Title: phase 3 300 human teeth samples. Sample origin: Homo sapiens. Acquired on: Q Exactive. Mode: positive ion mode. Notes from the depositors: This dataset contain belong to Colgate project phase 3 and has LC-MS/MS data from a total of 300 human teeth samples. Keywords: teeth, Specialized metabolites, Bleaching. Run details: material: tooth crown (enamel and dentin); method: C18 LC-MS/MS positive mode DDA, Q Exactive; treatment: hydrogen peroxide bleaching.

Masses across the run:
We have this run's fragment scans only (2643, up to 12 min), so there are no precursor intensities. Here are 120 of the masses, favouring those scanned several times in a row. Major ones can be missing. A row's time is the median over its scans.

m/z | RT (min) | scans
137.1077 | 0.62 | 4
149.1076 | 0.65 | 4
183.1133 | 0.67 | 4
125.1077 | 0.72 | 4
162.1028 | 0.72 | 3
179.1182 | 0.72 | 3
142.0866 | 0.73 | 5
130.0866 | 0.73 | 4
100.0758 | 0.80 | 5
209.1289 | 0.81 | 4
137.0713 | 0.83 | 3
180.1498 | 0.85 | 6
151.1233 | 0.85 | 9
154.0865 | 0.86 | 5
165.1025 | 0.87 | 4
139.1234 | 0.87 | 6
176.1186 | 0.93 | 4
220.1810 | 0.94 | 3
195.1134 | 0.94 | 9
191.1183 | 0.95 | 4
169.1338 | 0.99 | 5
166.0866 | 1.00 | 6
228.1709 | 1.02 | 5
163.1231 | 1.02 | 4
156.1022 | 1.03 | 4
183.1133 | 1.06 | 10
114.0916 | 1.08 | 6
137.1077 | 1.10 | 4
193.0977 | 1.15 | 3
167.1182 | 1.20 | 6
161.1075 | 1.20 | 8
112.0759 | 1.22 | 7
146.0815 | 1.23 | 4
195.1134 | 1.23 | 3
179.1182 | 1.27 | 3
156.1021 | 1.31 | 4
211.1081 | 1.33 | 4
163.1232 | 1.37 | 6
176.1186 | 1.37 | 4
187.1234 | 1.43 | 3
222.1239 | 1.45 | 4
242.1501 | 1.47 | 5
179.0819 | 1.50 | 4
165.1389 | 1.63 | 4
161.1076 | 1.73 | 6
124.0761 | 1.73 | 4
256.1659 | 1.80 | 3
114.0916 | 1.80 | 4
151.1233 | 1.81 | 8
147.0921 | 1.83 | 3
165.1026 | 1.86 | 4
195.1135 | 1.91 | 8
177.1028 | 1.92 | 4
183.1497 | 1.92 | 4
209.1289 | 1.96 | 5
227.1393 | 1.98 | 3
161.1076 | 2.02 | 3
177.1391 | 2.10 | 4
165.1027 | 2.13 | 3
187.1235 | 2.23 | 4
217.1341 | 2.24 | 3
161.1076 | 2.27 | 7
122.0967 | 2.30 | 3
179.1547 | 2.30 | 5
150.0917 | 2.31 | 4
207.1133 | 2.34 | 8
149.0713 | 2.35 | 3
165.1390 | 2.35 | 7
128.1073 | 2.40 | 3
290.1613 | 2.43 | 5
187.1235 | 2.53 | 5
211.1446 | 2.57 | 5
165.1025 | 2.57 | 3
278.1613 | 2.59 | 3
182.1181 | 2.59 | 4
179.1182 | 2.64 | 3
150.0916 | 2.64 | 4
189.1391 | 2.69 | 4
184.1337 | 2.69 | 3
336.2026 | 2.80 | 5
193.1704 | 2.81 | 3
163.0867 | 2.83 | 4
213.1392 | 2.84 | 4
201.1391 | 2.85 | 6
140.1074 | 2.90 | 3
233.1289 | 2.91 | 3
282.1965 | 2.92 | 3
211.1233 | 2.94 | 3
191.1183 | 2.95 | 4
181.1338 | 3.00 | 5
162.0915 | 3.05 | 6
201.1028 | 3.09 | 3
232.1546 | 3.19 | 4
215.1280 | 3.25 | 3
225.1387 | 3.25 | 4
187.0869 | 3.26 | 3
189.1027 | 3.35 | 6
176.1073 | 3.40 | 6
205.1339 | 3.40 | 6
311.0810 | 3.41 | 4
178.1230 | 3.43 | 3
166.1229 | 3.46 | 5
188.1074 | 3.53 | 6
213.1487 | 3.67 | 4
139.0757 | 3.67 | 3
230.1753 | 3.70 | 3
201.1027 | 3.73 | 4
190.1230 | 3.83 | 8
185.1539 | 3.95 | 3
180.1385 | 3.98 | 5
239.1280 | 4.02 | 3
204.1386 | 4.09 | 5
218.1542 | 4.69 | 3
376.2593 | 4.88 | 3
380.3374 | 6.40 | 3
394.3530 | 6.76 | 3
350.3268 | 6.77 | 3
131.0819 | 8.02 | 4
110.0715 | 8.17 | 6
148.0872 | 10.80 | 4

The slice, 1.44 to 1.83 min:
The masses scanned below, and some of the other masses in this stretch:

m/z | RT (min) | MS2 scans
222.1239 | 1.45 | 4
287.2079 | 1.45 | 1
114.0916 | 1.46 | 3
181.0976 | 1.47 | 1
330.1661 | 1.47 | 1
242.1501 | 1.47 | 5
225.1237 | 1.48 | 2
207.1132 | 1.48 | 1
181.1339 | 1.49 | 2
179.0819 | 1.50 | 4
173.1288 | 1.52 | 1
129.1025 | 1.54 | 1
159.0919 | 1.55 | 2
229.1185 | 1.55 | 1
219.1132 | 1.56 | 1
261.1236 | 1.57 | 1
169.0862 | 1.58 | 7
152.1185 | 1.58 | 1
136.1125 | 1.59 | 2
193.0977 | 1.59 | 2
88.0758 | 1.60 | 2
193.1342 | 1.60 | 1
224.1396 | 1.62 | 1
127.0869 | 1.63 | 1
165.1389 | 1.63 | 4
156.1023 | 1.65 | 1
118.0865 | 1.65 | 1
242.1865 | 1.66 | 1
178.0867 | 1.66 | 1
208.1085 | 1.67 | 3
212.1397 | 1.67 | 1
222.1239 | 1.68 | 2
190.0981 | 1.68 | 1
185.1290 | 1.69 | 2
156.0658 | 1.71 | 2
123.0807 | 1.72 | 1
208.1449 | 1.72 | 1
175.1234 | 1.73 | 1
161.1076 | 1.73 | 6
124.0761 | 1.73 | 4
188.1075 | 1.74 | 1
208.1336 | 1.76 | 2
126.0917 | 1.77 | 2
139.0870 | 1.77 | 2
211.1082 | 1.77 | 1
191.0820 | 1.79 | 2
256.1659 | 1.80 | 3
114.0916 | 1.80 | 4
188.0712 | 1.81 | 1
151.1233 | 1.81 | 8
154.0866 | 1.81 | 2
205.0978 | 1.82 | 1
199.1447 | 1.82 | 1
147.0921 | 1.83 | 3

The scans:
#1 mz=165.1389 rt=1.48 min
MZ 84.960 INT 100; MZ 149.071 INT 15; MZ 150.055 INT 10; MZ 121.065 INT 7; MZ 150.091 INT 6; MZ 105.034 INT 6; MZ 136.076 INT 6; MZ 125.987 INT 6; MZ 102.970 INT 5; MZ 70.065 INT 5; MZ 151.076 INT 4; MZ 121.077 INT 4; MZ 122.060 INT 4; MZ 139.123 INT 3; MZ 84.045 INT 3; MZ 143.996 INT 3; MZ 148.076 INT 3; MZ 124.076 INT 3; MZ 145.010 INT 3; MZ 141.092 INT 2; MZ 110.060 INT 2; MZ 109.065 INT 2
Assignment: Ion formula C10H17N2+; adduct and structure open. This scan alone may not settle the call. Much of the strong signal is not assigned to this ion.

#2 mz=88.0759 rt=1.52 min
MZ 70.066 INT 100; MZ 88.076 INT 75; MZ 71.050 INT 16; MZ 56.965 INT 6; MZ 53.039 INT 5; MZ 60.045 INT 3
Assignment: Ion formula C4H10NO+; adduct and structure open. Estimated probability 0.92.
Peaks:
m/z 88.076 precursor
m/z 71.050 C4H7O+ (NH3 lost)
m/z 70.066 C4H8N+ (H2O lost)
m/z 53.039 C4H5+ (H2O + NH3 lost)

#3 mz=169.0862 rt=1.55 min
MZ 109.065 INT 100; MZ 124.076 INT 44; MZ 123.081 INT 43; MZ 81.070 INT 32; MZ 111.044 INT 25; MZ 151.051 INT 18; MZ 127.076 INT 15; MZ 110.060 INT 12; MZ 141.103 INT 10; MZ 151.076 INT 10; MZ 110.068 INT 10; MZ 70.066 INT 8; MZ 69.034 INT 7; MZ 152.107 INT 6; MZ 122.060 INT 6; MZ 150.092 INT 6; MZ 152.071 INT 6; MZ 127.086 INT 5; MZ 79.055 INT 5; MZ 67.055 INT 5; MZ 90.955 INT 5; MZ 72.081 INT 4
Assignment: Ion formula C9H13O3+; adduct and structure open. May be an in-source fragment. Estimated probability 1.00.
Peaks:
m/z 151.076 C9H11O2+ (H2O lost)
m/z 127.076 C7H11O2+ (C2H2O lost)
m/z 123.081 C8H11O+ (CH2O2 lost)
m/z 111.044 C6H7O2+ (C3H6O lost)
m/z 109.065 C7H9O+ (C2H4O2 lost)
m/z 81.070 C6H9+ (C3H4O3 lost)
m/z 79.055 C6H7+ (C3H6O3 lost)
m/z 69.034 C4H5O+ (C5H8O2 lost)
m/z 67.055 C5H7+ (C4H6O3 lost)

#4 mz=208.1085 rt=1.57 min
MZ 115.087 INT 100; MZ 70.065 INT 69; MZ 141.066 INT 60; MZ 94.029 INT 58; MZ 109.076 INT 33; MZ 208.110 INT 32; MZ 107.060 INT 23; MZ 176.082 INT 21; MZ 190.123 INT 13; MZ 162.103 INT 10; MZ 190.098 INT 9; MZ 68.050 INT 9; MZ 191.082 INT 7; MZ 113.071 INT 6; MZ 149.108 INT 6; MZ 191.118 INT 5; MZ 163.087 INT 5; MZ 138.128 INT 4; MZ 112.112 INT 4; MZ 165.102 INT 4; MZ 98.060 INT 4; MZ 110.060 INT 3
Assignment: Ion C10H14N3O2+, likely [M+H]+ of C10H13N3O2; structure open. Estimated probability 0.88. Likely class: Carboxylic acids and derivatives.
Peaks:
m/z 208.110 precursor
m/z 191.082 C10H11N2O2+ (NH3 lost)
m/z 190.098 C10H12N3O+ (H2O lost)
m/z 176.082 C9H10N3O+ (CH4O lost)
m/z 163.087 C9H11N2O+ (CH3NO lost)
m/z 162.103 C9H12N3+ (CH2O2 lost)
m/z 149.108 C9H13N2+ (CHNO2 lost)
m/z 141.066 C6H9N2O2+ (C4H5N lost)
m/z 115.087 C5H11N2O+ (C5H3NO lost)
m/z 113.071 C5H9N2O+ (C5H5NO lost)
m/z 109.076 C6H9N2+ (C4H5NO2 lost)
m/z 107.060 C6H7N2+ (C4H7NO2 lost)
m/z 94.029 C5H4NO+ (C5H10N2O lost)
m/z 70.065 C4H8N+ (C6H6N2O2 lost)
m/z 68.050 C4H6N+ (C6H8N2O2 lost)
Ranked candidates for C10H13N3O2 [M+H]+:
N-(2-oxopiperidin-3-yl)-1H-pyrrole-2-carboxamide, O=C(NC1CCCNC1=O)c1ccc[nH]1, p=0.35
1-(1H-pyrrole-2-carbonyl)pyrrolidine-2-carboxamide, NC(=O)C1CCCN1C(=O)c1ccc[nH]1, p=0.07
not listed, p=0.58

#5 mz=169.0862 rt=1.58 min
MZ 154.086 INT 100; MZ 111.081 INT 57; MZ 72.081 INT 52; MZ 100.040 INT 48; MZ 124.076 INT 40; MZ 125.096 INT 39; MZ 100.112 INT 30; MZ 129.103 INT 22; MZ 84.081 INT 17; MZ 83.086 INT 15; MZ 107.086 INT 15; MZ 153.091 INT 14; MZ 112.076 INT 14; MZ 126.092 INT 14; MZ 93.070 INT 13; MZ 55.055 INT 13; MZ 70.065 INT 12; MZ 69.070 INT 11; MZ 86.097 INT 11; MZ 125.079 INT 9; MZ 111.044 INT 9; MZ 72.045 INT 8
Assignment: Losses from the precursor: CO2 to 125.096, C3H2O3 to 83.086. By mass alone: 125.096 C8H13O+, 124.076 C7H10NO+, 112.076 C6H10NO+, 111.081 C7H11O+, 111.044 C6H7O2+, 107.086 C8H11+, 100.040 C4H6NO2+, 93.070 C7H9+, 83.086 C6H11+, 69.070 C5H9+, 55.055 C4H7+. No formula scored well. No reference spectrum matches.

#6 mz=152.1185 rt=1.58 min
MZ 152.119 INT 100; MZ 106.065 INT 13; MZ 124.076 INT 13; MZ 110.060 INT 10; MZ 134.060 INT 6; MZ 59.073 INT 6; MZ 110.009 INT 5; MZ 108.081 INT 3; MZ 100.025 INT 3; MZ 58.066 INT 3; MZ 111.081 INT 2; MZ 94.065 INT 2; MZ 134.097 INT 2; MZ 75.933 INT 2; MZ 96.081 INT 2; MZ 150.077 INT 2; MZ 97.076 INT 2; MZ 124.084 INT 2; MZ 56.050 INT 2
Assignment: Tentative composition C8H14N3+. The call may need more than this one scan.

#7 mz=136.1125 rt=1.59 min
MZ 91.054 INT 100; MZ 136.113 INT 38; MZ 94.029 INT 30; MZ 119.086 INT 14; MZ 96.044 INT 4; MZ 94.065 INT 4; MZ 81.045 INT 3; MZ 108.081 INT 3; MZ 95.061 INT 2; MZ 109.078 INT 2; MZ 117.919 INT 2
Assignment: Ion formula C9H14N+; adduct and structure open. Estimated probability 1.00. Likely class: Benzene and substituted derivatives.
Peaks:
m/z 136.113 precursor
m/z 119.086 C9H11+ (NH3 lost)
m/z 91.054 C7H7+ (C2H7N lost)

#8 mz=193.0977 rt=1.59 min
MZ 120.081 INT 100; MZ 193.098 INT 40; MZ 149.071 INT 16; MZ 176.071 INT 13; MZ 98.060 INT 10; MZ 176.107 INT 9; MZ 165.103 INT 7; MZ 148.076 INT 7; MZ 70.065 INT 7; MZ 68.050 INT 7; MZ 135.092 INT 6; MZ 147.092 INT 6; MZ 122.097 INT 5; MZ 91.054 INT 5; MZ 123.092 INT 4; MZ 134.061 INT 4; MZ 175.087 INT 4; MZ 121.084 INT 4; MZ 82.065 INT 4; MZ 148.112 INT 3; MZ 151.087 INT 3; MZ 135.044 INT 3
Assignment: Ion formula C10H13N2O2+; adduct and structure open. Estimated probability 0.98.
Peaks:
m/z 193.098 precursor
m/z 176.071 C10H10NO2+ (NH3 lost)
m/z 175.087 C10H11N2O+ (H2O lost)
m/z 165.103 C9H13N2O+ (CO lost)
m/z 149.071 C8H9N2O+ (C2H4O lost)
m/z 148.076 C9H10NO+ (CH3NO lost)
m/z 147.092 C9H11N2+ (CH2O2 lost)
m/z 135.092 C8H11N2+ (C2H2O2 lost)
m/z 134.061 C8H8NO+ (C2H5NO lost)
m/z 123.092 C7H11N2+ (C3H2O2 lost)
m/z 122.097 C8H12N+ (C2HNO2 lost)
m/z 120.081 C8H10N+ (C2H3NO2 lost)
m/z 98.060 C5H8NO+ (C5H5NO lost)
m/z 91.054 C7H7+ (C3H6N2O2 lost)
m/z 70.065 C4H8N+ (C6H5NO2 lost)
m/z 68.050 C4H6N+ (C6H7NO2 lost)

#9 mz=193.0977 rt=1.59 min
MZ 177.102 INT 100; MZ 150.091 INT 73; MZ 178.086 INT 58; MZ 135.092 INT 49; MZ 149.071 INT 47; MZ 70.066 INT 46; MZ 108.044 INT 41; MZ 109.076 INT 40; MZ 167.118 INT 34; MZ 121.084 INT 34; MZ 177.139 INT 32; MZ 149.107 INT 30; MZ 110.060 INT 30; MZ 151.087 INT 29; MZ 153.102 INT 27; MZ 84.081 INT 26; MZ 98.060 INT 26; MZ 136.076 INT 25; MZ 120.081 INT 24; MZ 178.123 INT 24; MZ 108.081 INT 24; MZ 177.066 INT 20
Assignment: Ion formula C10H13N2O2+; adduct and structure open. This scan alone may not settle the call. Estimated probability 0.96.
Peaks:
m/z 177.066 C9H9N2O2+ (CH4 lost)
m/z 151.087 C8H11N2O+ (C2H2O lost)
m/z 150.091 C9H12NO+ (HNCO lost)
m/z 149.107 C9H13N2+ (CO2 lost)
m/z 149.071 C8H9N2O+ (C2H4O lost)
m/z 136.076 C8H10NO+ (C2H3NO lost)
m/z 135.092 C8H11N2+ (C2H2O2 lost)
m/z 120.081 C8H10N+ (C2H3NO2 lost)
m/z 110.060 C6H8NO+ (C4H5NO lost)
m/z 109.076 C6H9N2+ (C4H4O2 lost)
m/z 108.081 C7H10N+ (C3H3NO2 lost)
m/z 108.044 C6H6NO+ (C4H7NO lost)
m/z 98.060 C5H8NO+ (C5H5NO lost)
m/z 84.081 C5H10N+ (C5H3NO2 lost)
m/z 70.066 C4H8N+ (C6H5NO2 lost)

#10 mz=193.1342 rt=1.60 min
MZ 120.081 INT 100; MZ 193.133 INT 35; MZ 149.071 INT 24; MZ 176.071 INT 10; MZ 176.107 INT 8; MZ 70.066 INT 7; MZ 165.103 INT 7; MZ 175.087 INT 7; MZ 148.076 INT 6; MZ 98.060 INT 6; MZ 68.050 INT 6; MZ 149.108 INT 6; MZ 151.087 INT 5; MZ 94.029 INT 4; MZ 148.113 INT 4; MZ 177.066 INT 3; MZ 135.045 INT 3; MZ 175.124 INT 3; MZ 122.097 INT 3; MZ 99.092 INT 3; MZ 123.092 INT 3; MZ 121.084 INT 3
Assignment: Ion formula C11H17N2O+; adduct and structure open. Estimated probability 0.91.
Peaks:
m/z 193.133 precursor
m/z 176.107 C11H14NO+ (NH3 lost)
m/z 165.103 C9H13N2O+ (C2H4 lost)
m/z 151.087 C8H11N2O+ (C3H6 lost)
m/z 149.108 C9H13N2+ (C2H4O lost)
m/z 149.071 C8H9N2O+ (C3H8 lost)
m/z 148.076 C9H10NO+ (C2H7N lost)
m/z 120.081 C8H10N+ (C3H7NO lost)
m/z 98.060 C5H8NO+ (C6H9N lost)
m/z 94.029 C5H4NO+ (C6H13N lost)
m/z 70.066 C4H8N+ (C7H9NO lost)
m/z 68.050 C4H6N+ (C7H11NO lost)

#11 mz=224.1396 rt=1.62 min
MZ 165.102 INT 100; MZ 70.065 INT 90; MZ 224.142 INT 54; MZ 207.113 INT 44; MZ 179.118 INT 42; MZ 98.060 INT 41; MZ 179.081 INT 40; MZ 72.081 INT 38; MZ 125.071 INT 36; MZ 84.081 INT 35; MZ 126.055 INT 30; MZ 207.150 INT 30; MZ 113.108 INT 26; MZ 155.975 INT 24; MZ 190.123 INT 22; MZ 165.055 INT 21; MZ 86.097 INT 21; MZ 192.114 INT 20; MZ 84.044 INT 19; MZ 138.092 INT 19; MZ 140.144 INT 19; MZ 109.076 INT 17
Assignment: Ion formula C11H18N3O2+; adduct and structure open. Estimated probability 0.97.
Peaks:
m/z 224.142 precursor
m/z 207.113 C11H15N2O2+ (NH3 lost)
m/z 192.114 C10H14N3O+ (CH4O lost)
m/z 179.118 C10H15N2O+ (CH3NO lost)
m/z 179.081 C9H11N2O2+ (C2H7N lost)
m/z 165.102 C9H13N2O+ (C2H5NO lost)
m/z 140.144 C9H18N+ (C2N2O2 lost)
m/z 138.092 C8H12NO+ (C3H6N2O lost)
m/z 126.055 C6H8NO2+ (C5H10N2 lost)
m/z 125.071 C6H9N2O+ (C5H9NO lost)
m/z 113.108 C6H13N2+ (C5H5NO2 lost)
m/z 109.076 C6H9N2+ (C5H9NO2 lost)
m/z 98.060 C5H8NO+ (C6H10N2O lost)
m/z 86.097 C5H12N+ (C6H6N2O2 lost)
m/z 84.081 C5H10N+ (C6H8N2O2 lost)
m/z 84.044 C4H6NO+ (C7H12N2O lost)
m/z 72.081 C4H10N+ (C7H8N2O2 lost)
m/z 70.065 C4H8N+ (C7H10N2O2 lost)

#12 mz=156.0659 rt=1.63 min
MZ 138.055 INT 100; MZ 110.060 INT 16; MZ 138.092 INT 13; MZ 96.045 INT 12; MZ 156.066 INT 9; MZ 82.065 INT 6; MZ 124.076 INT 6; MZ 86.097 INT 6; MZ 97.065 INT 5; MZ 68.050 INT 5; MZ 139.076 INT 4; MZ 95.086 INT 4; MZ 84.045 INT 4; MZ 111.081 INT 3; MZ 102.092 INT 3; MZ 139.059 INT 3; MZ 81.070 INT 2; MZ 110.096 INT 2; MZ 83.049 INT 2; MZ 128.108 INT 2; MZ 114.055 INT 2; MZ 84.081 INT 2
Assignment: Ion C7H10NO3+, likely [M+H]+ of C7H9NO3; structure open. Estimated probability 0.95.
Peaks:
m/z 156.066 precursor
m/z 138.055 C7H8NO2+ (H2O lost)
m/z 110.060 C6H8NO+ (CH2O2 lost)
m/z 97.065 C6H9O+ (CHNO2 lost)
m/z 96.045 C5H6NO+ (C2H4O2 lost)
m/z 82.065 C5H8N+ (C2H2O3 lost)
m/z 68.050 C4H6N+ (C3H4O3 lost)
Ranked candidates for C7H9NO3 [M+H]+:
3-(5-oxo-1,2-dihydropyrrol-4-yl)propanoic acid, O=C(O)CCC1=CCNC1=O, p=0.21
3-(5-methyl-1,3-oxazol-4-yl)propanoic acid, Cc1ocnc1CCC(=O)O, p=0.05
not listed, p=0.74

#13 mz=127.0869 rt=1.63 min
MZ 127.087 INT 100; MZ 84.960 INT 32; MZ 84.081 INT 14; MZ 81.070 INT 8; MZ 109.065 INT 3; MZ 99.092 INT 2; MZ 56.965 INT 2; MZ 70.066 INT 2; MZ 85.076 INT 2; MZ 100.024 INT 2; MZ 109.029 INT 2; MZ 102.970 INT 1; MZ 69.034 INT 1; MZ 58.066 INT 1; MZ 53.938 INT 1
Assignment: Tentative composition C6H11N2O+.

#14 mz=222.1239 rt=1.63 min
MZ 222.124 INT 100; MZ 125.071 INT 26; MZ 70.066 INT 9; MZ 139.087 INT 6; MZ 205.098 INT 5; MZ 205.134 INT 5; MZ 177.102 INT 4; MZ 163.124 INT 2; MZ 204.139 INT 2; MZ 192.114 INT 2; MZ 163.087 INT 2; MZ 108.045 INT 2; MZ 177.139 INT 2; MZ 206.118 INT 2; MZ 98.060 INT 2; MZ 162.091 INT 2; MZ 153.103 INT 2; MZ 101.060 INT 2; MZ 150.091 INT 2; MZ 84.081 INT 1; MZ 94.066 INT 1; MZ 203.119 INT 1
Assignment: Ion formula C11H16N3O2+; adduct and structure open. Estimated probability 1.00.
Peaks:
m/z 222.124 precursor
m/z 205.098 C11H13N2O2+ (NH3 lost)
m/z 192.114 C10H14N3O+ (CH2O lost)
m/z 177.102 C10H13N2O+ (CH3NO lost)
m/z 163.124 C10H15N2+ (CHNO2 lost)
m/z 163.087 C9H11N2O+ (C2H5NO lost)
m/z 162.091 C10H12NO+ (CH4N2O lost)
m/z 153.103 C8H13N2O+ (C3H3NO lost)
m/z 150.091 C9H12NO+ (C2H4N2O lost)
m/z 139.087 C7H11N2O+ (C4H5NO lost)
m/z 125.071 C6H9N2O+ (C5H7NO lost)
m/z 108.045 C6H6NO+ (C5H10N2O lost)
m/z 101.060 C5H9O2+ (C6H7N3 lost)
m/z 98.060 C5H8NO+ (C6H8N2O lost)
m/z 94.066 C6H8N+ (C5H8N2O2 lost)
m/z 84.081 C5H10N+ (C6H6N2O2 lost)
m/z 70.066 C4H8N+ (C7H8N2O2 lost)

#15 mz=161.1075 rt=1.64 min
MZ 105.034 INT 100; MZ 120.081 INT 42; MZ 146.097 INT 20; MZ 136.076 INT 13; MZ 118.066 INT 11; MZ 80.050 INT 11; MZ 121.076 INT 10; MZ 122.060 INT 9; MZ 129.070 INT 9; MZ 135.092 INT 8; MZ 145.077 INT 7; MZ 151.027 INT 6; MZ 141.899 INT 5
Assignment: Tentative composition C10H13N2+. Much of the strong signal is not assigned to this ion.

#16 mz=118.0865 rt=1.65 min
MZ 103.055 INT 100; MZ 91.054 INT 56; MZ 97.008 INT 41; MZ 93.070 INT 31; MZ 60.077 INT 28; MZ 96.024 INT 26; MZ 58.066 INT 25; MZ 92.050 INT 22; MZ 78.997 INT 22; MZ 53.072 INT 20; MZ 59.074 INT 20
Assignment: Tentative composition C5H12NO2+. This scan alone may not settle the call. Much of the strong signal is not assigned to this ion.

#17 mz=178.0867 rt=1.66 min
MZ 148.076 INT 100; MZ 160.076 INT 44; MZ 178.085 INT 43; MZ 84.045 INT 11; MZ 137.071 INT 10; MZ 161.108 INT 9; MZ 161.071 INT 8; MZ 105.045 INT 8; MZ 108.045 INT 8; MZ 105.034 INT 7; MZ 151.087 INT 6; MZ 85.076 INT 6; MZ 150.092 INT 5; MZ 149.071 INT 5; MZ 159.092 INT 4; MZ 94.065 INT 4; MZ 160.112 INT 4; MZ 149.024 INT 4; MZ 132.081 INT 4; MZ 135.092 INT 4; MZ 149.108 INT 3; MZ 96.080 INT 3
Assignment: Ion formula C10H12NO2+; adduct and structure open. Estimated probability 1.00.
Peaks:
m/z 178.085 precursor
m/z 160.076 C10H10NO+ (H2O lost)
m/z 150.092 C9H12NO+ (CO lost)
m/z 148.076 C9H10NO+ (CH2O lost)
m/z 132.081 C9H10N+ (CH2O2 lost)
m/z 108.045 C6H6NO+ (C4H6O lost)
m/z 105.034 C7H5O+ (C3H7NO lost)
m/z 94.065 C6H8N+ (C4H4O2 lost)
m/z 84.045 C4H6NO+ (C6H6O lost)

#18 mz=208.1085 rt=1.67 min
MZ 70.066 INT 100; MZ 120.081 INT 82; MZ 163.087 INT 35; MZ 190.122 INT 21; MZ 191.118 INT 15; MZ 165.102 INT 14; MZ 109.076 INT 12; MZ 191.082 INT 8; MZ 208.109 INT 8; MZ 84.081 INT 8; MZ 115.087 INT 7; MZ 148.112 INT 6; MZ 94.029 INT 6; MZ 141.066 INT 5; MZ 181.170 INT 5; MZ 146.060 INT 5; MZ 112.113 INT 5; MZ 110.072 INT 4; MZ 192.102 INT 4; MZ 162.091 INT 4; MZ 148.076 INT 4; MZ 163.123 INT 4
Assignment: Ion C10H14N3O2+, likely [M+H]+ of C10H13N3O2; structure open. Estimated probability 0.84.
Peaks:
m/z 208.109 precursor
m/z 191.082 C10H11N2O2+ (NH3 lost)
m/z 165.102 C9H13N2O+ (HNCO lost)
m/z 163.087 C9H11N2O+ (CH3NO lost)
m/z 146.060 C9H8NO+ (CH6N2O lost)
m/z 141.066 C6H9N2O2+ (C4H5N lost)
m/z 120.081 C8H10N+ (C2H4N2O2 lost)
m/z 115.087 C5H11N2O+ (C5H3NO lost)
m/z 112.113 C7H14N+ (C3N2O2 lost)
m/z 110.072 C5H8N3+ (C5H6O2 lost)
m/z 109.076 C6H9N2+ (C4H5NO2 lost)
m/z 94.029 C5H4NO+ (C5H10N2O lost)
m/z 84.081 C5H10N+ (C5H4N2O2 lost)
m/z 70.066 C4H8N+ (C6H6N2O2 lost)

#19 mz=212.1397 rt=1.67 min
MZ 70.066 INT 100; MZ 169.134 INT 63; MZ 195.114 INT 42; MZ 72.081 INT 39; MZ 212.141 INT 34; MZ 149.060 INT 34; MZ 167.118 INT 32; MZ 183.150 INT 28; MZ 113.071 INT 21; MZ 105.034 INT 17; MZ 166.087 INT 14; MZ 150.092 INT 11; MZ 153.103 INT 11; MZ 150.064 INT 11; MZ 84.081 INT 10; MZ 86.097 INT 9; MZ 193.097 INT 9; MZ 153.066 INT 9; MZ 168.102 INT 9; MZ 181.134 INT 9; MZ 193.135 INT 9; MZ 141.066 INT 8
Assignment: Ion formula C10H18N3O2+; adduct and structure open. Estimated probability 1.00.
Peaks:
m/z 212.141 precursor
m/z 195.114 C10H15N2O2+ (NH3 lost)
m/z 169.134 C9H17N2O+ (HNCO lost)
m/z 168.102 C9H14NO2+ (CH4N2 lost)
m/z 167.118 C9H15N2O+ (CH3NO lost)
m/z 166.087 C9H12NO2+ (CH6N2 lost)
m/z 153.103 C8H13N2O+ (C2H5NO lost)
m/z 153.066 C7H9N2O2+ (C3H9N lost)
m/z 150.092 C9H12NO+ (CH6N2O lost)
m/z 141.066 C6H9N2O2+ (C4H9N lost)
m/z 113.071 C5H9N2O+ (C5H9NO lost)
m/z 105.034 C7H5O+
m/z 86.097 C5H12N+ (C5H6N2O2 lost)
m/z 84.081 C5H10N+ (C5H8N2O2 lost)
m/z 72.081 C4H10N+ (C6H8N2O2 lost)
m/z 70.066 C4H8N+ (C6H10N2O2 lost)

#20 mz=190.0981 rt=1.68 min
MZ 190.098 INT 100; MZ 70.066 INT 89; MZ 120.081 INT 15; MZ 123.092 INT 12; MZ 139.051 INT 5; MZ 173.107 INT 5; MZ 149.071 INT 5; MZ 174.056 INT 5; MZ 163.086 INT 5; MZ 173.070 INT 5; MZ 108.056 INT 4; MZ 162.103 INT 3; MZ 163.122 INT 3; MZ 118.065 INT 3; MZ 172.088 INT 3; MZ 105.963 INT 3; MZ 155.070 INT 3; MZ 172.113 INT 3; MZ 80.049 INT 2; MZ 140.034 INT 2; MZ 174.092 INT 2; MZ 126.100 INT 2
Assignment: Appears at about the same time as scan 4, and together they fit one molecule, C10H13N3O2, as [M+H]+ there and [M+H-H2O]+ here. The ion is then C10H12N3O+.
Peaks:
m/z 190.098 precursor
m/z 173.070 C10H9N2O+ (NH3 lost)
m/z 163.086 C9H11N2O+ (HCN lost)
m/z 149.071 C8H9N2O+ (C2H3N lost)
m/z 123.092 C7H11N2+ (C3HNO lost)
m/z 120.081 C8H10N+ (C2H2N2O lost)
m/z 108.056 C5H6N3+ (C5H6O lost)
m/z 70.066 C4H8N+ (C6H4N2O lost)

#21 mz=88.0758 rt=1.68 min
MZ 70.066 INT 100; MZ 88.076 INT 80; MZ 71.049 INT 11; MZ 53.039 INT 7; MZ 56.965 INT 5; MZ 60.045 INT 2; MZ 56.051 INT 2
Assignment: Ion C4H10NO+, likely [M+H]+ of C4H9NO; structure open. Estimated probability 0.86.
Peaks:
m/z 88.076 precursor
m/z 71.049 C4H7O+ (NH3 lost)
m/z 70.066 C4H8N+ (H2O lost)
m/z 53.039 C4H5+ (H2O + NH3 lost)
Ranked candidates for C4H9NO [M+H]+:
3-aminobut-3-en-2-ol, C=C(N)C(C)O, p=0.12
1-aminobut-3-en-1-ol, C=CCC(N)O, p=0.04
2-methylazetidin-2-ol, CC1(O)CCN1, p=0.04
not listed, p=0.80

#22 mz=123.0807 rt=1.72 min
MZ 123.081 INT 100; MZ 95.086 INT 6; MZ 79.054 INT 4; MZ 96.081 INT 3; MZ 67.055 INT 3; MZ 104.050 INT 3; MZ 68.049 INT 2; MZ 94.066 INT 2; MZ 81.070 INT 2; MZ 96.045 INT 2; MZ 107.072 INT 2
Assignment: Ion C8H11O+, likely [M+H]+ of C8H10O; structure open. This scan alone may not settle the call. Estimated probability 0.92.
Peaks:
m/z 123.081 precursor
m/z 95.086 C7H11+ (CO lost)
m/z 81.070 C6H9+ (C2H2O lost)
m/z 79.054 C6H7+ (C2H4O lost)
m/z 67.055 C5H7+ (C3H4O lost)

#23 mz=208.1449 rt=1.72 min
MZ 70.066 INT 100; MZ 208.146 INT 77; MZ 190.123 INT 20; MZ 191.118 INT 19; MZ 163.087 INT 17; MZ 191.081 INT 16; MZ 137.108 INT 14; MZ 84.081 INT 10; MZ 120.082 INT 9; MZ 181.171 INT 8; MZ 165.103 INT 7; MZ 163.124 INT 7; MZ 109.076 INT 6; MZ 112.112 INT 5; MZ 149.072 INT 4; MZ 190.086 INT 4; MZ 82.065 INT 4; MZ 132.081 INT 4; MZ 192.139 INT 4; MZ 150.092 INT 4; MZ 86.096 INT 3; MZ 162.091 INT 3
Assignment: Ion formula C11H18N3O+; adduct and structure open. Estimated probability 0.93.
Peaks:
m/z 208.146 precursor
m/z 191.118 C11H15N2O+ (NH3 lost)
m/z 165.103 C9H13N2O+ (C2H5N lost)
m/z 163.124 C10H15N2+ (CH3NO lost)
m/z 163.087 C9H11N2O+ (C2H7N lost)
m/z 149.072 C8H9N2O+ (C3H9N lost)
m/z 137.108 C8H13N2+ (C3H5NO lost)
m/z 120.082 C8H10N+ (C3H8N2O lost)
m/z 112.112 C7H14N+ (C4H4N2O lost)
m/z 109.076 C6H9N2+ (C5H9NO lost)
m/z 84.081 C5H10N+ (C6H8N2O lost)
m/z 70.066 C4H8N+ (C7H10N2O lost)

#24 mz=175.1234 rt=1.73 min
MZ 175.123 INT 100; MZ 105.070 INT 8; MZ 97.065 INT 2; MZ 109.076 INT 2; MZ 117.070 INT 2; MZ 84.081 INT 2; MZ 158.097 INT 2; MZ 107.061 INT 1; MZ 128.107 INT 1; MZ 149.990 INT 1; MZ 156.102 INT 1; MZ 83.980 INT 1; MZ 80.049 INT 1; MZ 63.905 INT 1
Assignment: Ion C11H15N2+, likely [M+H]+ of C11H14N2; structure open. Estimated probability 0.72.
Peaks:
m/z 175.123 precursor
m/z 158.097 C11H12N+ (NH3 lost)
m/z 117.070 C9H9+ (C2H6N2 lost)
m/z 109.076 C6H9N2+ (C5H6 lost)
m/z 107.061 C6H7N2+ (C5H8 lost)
m/z 105.070 C8H9+ (C3H6N2 lost)
m/z 84.081 C5H10N+ (C6H5N lost)
m/z 80.049 C5H6N+ (C6H9N lost)

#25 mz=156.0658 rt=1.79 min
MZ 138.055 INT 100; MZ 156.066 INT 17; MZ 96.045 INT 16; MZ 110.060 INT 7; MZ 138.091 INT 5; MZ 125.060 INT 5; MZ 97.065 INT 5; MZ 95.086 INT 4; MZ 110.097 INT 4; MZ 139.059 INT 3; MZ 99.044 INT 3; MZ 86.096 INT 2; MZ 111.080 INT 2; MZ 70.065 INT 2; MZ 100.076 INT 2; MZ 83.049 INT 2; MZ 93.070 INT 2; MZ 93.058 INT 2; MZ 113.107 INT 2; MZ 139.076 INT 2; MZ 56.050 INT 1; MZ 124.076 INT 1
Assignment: Ion C7H10NO3+, likely [M+H]+ of C7H9NO3; structure open. Estimated probability 0.97.
Peaks:
m/z 156.066 precursor
m/z 138.055 C7H8NO2+ (H2O lost)
m/z 110.060 C6H8NO+ (CH2O2 lost)
m/z 97.065 C6H9O+ (CHNO2 lost)
m/z 96.045 C5H6NO+ (C2H4O2 lost)
Ranked candidates for C7H9NO3 [M+H]+:
3-(5-oxo-1,2-dihydropyrrol-4-yl)propanoic acid, O=C(O)CCC1=CCNC1=O, p=0.21
3-(5-methyl-1,3-oxazol-4-yl)propanoic acid, Cc1ocnc1CCC(=O)O, p=0.05
not listed, p=0.74

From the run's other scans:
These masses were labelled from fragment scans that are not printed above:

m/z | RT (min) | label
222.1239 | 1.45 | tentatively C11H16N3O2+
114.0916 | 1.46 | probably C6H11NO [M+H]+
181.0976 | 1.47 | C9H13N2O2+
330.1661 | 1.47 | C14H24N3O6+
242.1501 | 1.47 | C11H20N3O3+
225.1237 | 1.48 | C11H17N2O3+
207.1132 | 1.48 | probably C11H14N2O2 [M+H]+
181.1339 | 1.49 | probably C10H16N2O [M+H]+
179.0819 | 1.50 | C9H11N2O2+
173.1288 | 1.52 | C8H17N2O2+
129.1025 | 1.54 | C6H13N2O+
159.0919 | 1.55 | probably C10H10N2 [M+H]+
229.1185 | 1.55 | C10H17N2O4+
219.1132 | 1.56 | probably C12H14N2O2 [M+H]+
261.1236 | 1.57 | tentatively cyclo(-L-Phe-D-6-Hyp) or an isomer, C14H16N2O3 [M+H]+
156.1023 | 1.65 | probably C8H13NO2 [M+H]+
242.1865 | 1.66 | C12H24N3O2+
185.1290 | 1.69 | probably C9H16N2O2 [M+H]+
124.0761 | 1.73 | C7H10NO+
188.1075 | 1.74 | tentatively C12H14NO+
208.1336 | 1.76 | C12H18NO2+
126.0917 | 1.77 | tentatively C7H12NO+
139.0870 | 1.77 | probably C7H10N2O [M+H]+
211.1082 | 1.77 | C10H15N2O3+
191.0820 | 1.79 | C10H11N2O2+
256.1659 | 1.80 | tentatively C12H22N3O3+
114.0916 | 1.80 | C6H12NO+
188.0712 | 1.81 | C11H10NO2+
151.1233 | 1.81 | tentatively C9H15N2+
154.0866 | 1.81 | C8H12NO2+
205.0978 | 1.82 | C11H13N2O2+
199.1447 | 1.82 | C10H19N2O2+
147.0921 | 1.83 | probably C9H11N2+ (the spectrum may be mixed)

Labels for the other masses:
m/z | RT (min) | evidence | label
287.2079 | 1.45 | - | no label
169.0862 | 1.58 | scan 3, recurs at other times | C9H13O3+ (perhaps background, or a peak's tail)
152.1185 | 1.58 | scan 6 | tentatively C8H14N3+
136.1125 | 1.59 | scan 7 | C9H14N+
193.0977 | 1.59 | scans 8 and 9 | C10H13N2O2+
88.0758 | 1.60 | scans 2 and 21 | probably C4H9NO [M+H]+
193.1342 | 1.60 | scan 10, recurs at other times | C11H17N2O+ (perhaps background, or a peak's tail)
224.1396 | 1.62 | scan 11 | C11H18N3O2+
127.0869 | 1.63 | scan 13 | tentatively C6H11N2O+
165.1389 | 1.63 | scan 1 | probably C10H17N2+ (the spectrum may be mixed)
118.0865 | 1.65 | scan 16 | tentatively C5H12NO2+ (the spectrum may be mixed)
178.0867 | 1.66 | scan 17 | C10H12NO2+
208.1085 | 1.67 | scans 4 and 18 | probably C10H13N3O2 [M+H]+
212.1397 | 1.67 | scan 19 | C10H18N3O2+
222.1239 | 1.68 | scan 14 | C11H16N3O2+
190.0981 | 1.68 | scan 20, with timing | probably [M+H-H2O]+ of the molecule that gives 208.1085 (C10H13N3O2)
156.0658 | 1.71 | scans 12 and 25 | probably C7H9NO3 [M+H]+
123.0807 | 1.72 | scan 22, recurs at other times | probably C8H10O [M+H]+ (perhaps background, or a peak's tail)
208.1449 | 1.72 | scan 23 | C11H18N3O+
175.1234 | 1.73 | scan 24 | probably C11H14N2 [M+H]+
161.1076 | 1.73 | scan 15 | tentatively C10H13N2+ (the spectrum may be mixed)

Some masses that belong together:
- At 1.67 min, 2 masses probably come from one molecule, C10H13N3O2: 208.1085 [M+H]+ and 190.0981 [M+H-H2O]+.